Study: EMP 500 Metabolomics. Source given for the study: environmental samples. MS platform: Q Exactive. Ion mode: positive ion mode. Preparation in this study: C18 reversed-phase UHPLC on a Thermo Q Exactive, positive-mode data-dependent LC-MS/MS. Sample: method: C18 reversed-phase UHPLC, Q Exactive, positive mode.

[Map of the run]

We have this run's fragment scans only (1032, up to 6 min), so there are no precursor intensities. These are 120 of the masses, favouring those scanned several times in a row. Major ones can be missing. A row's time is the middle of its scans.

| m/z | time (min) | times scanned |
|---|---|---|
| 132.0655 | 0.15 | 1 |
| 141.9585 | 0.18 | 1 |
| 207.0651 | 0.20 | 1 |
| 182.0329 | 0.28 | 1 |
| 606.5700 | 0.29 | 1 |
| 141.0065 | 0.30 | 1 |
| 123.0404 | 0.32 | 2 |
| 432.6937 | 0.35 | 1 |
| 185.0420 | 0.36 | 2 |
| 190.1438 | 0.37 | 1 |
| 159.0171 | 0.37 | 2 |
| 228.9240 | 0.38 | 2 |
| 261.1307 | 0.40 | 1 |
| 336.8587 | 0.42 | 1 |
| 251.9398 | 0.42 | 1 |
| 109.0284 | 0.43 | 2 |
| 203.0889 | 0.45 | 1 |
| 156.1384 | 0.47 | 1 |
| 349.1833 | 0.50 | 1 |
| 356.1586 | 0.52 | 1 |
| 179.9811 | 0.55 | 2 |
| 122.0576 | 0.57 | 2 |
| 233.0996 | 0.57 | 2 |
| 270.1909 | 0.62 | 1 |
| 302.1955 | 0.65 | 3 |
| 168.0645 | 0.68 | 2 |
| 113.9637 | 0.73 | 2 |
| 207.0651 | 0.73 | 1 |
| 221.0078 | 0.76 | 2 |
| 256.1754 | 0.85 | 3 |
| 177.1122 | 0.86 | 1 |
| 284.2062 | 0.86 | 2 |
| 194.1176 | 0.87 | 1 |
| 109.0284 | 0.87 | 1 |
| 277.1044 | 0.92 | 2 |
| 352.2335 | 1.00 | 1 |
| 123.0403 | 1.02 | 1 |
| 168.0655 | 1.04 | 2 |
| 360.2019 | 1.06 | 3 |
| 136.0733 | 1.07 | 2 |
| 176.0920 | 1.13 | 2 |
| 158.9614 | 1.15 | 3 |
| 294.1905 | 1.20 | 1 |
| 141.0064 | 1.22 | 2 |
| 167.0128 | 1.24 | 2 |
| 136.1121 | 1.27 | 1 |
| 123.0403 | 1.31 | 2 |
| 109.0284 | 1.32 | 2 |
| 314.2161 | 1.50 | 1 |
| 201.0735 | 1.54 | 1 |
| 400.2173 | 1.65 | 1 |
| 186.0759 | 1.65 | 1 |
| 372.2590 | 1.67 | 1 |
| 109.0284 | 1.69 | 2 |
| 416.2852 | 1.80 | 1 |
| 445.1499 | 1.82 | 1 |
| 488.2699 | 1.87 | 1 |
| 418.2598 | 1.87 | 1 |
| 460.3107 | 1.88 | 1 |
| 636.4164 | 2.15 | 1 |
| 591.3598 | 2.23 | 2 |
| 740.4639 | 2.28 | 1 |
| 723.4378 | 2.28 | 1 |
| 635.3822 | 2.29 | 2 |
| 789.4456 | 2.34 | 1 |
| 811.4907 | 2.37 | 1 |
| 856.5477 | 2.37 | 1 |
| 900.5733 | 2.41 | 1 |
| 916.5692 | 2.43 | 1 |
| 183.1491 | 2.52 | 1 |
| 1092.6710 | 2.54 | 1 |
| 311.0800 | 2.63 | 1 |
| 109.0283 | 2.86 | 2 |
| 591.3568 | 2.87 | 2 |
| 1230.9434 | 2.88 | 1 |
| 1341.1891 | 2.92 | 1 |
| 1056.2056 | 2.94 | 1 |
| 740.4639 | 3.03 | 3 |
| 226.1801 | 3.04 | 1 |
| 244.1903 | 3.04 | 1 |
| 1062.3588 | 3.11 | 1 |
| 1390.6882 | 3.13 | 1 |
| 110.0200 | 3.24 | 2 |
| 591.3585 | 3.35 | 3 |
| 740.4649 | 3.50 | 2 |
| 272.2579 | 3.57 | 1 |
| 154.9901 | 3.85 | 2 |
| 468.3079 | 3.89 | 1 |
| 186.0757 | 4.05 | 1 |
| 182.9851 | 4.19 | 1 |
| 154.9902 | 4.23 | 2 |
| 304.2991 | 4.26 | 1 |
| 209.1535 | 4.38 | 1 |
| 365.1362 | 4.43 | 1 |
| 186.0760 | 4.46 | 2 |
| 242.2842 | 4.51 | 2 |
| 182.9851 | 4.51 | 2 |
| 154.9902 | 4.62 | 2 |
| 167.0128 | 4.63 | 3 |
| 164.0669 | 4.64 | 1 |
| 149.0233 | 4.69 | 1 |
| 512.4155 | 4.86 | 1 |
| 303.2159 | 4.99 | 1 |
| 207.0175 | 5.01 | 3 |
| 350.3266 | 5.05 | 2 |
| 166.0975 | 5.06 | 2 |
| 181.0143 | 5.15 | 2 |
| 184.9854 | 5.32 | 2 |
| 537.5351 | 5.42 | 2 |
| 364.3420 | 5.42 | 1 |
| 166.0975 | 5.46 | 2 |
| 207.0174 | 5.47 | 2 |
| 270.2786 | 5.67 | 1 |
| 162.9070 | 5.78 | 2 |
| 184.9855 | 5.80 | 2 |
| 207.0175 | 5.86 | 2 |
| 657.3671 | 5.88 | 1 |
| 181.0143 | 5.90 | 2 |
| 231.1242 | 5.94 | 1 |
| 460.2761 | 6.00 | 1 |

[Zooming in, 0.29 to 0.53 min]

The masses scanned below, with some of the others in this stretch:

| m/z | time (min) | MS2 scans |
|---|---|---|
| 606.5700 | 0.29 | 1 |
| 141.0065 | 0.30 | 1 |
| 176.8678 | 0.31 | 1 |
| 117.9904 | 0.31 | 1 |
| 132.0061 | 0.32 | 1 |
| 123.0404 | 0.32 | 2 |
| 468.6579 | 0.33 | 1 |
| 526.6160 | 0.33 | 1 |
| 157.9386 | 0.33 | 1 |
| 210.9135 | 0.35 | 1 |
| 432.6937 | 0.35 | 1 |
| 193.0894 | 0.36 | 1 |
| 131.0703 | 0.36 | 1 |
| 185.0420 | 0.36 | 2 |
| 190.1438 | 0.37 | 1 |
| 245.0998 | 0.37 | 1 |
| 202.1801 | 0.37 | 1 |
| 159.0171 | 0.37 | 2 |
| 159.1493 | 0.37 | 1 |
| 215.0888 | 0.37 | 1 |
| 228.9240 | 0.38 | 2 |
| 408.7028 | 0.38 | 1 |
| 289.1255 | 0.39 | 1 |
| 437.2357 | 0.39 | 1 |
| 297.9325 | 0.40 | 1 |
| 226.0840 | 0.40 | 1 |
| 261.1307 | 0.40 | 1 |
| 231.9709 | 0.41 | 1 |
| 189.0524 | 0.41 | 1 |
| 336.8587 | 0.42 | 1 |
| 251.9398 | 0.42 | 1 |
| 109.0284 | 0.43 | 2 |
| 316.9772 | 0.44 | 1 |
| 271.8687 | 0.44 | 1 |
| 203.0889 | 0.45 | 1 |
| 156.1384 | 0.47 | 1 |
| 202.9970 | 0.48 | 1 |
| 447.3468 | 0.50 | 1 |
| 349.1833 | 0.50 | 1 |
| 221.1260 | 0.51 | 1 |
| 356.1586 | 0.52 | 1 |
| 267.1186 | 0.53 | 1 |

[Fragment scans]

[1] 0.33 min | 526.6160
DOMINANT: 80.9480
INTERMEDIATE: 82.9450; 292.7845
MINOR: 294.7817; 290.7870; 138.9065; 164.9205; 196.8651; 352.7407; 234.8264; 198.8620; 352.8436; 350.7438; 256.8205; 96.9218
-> Likely inorganic or metal-containing ion. Estimated probability 0.80.

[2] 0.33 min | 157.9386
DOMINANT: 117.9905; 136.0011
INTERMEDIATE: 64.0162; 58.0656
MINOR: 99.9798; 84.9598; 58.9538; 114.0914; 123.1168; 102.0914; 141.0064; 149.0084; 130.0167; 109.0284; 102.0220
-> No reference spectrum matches. No formula scored well.

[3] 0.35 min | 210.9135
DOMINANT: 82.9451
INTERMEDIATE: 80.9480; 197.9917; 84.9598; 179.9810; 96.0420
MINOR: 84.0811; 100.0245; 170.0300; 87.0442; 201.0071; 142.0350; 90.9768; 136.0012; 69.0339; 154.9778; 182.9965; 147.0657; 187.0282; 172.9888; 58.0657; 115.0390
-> Likely inorganic or metal-containing ion. This scan alone may not settle the call. Estimated probability 0.78.

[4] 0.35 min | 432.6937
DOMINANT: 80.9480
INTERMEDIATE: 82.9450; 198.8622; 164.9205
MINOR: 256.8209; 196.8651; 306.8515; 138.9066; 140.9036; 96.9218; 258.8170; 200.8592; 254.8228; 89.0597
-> Likely inorganic or metal-containing ion. Estimated probability 0.80.

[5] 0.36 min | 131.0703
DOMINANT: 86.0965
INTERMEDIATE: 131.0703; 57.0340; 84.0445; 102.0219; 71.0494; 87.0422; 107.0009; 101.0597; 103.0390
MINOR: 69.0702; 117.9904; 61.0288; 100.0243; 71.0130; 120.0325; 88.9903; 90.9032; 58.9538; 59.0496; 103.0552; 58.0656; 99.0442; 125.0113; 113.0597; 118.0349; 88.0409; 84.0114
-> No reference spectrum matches. No formula scored well. Losses from the precursor: C2H4 to 103.0390, CH2O to 101.0597, C2H4O2 to 71.0494. By mass alone: 103.0390 C4H7O3+, 101.0597 C5H9O2+, 84.0445 C4H6NO+, 71.0494 C4H7O+, 71.0130 C3H3O2+, 69.0702 C5H9+, 61.0288 C2H5O2+, 57.0340 C3H5O+.

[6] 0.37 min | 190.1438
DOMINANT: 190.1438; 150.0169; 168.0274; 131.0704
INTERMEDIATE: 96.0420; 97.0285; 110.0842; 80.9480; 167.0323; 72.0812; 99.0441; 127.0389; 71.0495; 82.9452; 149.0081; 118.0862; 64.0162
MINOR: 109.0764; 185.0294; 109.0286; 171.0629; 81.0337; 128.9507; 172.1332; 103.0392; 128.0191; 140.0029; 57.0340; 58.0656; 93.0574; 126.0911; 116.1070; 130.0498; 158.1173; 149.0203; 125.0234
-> Tentative composition C9H20NO3+.

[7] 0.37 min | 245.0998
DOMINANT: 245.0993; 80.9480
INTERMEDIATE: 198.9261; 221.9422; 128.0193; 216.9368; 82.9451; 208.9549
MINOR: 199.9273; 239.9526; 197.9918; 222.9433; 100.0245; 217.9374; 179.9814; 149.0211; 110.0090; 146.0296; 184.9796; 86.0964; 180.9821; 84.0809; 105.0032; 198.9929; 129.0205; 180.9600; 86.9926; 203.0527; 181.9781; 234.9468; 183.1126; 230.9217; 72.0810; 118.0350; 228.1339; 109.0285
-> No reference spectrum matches. No formula scored well. By mass alone: 86.0964 C5H12N+, 84.0809 C5H10N+.

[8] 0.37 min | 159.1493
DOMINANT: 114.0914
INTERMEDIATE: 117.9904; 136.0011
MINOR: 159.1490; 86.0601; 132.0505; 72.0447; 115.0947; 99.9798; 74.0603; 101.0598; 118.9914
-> Ion C8H19N2O+, likely [M+H]+ of C8H18N2O; structure open. Estimated probability 0.89.
Fragment ions:
- 72.0447 C3H6NO+ (C5H13N lost)
- 86.0601 C4H8NO+ (C4H11N lost)
- 114.0914 C6H12NO+ (C2H7N lost)
- 159.1490 C8H19N2O+ precursor

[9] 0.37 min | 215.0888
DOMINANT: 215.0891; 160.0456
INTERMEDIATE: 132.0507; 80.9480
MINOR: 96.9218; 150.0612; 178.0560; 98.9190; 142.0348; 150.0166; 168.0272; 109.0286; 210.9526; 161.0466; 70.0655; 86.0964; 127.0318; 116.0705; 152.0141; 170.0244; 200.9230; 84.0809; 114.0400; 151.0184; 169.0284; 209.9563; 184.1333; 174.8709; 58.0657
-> Ion formula C8H16NaO5+; adduct and structure open. Another ion of the same compound would help confirm this. Some main peaks are unassigned, so the spectrum may be mixed.

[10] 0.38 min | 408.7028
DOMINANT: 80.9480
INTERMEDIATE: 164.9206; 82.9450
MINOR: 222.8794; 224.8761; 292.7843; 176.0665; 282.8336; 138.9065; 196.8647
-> Likely inorganic or metal-containing ion. Estimated probability 0.80.

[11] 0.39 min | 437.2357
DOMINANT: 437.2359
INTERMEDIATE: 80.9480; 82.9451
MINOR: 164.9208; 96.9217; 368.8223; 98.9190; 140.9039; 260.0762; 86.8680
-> Ion formula C18H38NaO10+; adduct and structure open. Another ion of the same compound would help confirm this.

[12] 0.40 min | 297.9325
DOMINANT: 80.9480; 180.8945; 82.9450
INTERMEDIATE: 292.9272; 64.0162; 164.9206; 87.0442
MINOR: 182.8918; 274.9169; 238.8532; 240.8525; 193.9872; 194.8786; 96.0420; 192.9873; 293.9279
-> Likely inorganic or metal-containing ion. Estimated probability 0.65.

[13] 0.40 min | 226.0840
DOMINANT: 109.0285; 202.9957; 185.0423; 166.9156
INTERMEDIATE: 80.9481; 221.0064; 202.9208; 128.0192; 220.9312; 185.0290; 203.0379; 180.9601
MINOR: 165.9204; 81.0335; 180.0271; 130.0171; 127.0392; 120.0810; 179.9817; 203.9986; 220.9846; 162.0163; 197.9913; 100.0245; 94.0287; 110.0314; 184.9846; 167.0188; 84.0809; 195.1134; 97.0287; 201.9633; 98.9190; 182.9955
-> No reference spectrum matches. No formula scored well. By mass alone: 127.0392 C6H7O3+, 109.0285 C6H5O2+, 81.0335 C5H5O+.

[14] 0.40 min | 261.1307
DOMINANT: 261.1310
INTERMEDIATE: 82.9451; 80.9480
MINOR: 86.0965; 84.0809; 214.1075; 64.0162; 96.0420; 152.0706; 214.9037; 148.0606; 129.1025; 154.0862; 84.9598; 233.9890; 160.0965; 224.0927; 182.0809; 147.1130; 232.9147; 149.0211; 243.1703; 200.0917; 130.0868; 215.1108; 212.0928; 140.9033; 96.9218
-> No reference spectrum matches. No formula scored well. By mass alone: 154.0862 C8H12NO2+, 152.0706 C8H10NO2+, 129.1025 C6H13N2O+, 86.0965 C5H12N+, 84.0809 C5H10N+.

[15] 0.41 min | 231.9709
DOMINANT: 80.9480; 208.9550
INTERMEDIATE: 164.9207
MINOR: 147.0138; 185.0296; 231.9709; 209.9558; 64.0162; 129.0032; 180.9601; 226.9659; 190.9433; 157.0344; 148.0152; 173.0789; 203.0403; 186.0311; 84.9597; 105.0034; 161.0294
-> Likely inorganic or metal-containing ion. Estimated probability 0.80.

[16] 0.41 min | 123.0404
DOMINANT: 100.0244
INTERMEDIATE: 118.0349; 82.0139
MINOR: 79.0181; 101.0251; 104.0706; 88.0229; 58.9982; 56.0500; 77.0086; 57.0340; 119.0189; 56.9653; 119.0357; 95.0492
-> Reads as magnesium adduct ion (MgC4H7N2O+). This scan alone may not settle the call. Estimated probability 0.87.

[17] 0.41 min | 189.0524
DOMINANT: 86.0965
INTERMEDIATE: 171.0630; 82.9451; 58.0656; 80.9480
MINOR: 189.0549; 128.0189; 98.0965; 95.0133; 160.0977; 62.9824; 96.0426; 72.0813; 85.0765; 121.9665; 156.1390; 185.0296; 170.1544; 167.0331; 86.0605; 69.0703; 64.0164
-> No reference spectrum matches. No formula scored well. By mass alone: 95.0133 C5H3O2+, 72.0813 C4H10N+, 58.0656 C3H8N+.

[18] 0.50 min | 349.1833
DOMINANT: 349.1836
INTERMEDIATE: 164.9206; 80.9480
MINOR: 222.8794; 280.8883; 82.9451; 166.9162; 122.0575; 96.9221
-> Ion formula C14H30NaO8+; adduct and structure open. Another ion of the same compound would help confirm this.

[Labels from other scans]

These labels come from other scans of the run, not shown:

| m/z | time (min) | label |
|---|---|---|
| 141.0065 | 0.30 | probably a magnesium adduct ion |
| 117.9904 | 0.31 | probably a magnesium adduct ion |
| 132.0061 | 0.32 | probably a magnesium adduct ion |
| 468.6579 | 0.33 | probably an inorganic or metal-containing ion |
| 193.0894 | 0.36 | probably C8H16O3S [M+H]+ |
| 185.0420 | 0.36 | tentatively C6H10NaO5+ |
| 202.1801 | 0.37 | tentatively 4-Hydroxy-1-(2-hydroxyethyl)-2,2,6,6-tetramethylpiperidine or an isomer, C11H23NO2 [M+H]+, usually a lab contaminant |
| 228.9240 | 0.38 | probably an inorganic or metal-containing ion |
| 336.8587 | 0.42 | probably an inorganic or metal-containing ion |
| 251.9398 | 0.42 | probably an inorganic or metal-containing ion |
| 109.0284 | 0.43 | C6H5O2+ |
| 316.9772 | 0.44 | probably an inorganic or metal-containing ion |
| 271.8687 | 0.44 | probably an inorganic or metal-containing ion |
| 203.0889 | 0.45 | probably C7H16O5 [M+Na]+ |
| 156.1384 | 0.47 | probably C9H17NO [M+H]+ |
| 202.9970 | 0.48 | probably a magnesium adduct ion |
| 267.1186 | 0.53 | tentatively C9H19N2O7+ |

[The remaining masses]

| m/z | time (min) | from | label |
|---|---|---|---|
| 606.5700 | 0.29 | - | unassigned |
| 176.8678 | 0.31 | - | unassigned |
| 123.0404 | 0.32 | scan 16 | probably a magnesium adduct ion |
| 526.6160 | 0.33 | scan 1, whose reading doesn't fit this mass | unassigned |
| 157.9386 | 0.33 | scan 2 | unassigned |
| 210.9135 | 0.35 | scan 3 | probably an inorganic or metal-containing ion |
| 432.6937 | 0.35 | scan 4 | probably an inorganic or metal-containing ion |
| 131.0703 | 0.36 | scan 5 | unassigned |
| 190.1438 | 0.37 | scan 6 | tentatively C9H20NO3+ |
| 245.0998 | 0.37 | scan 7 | unassigned |
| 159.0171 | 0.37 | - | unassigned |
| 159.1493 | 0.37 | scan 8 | probably C8H18N2O [M+H]+ |
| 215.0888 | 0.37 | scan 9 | probably C8H16NaO5+ (the spectrum may be mixed) |
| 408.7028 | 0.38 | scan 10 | probably an inorganic or metal-containing ion |
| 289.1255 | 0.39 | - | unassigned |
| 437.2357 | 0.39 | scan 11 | probably C18H38NaO10+ |
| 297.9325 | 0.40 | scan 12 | probably an inorganic or metal-containing ion |
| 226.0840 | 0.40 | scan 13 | unassigned |
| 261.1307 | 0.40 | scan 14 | unassigned |
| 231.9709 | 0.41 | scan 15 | probably an inorganic or metal-containing ion |
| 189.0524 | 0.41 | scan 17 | unassigned |
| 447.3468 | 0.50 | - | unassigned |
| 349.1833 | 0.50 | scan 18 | probably C14H30NaO8+ |
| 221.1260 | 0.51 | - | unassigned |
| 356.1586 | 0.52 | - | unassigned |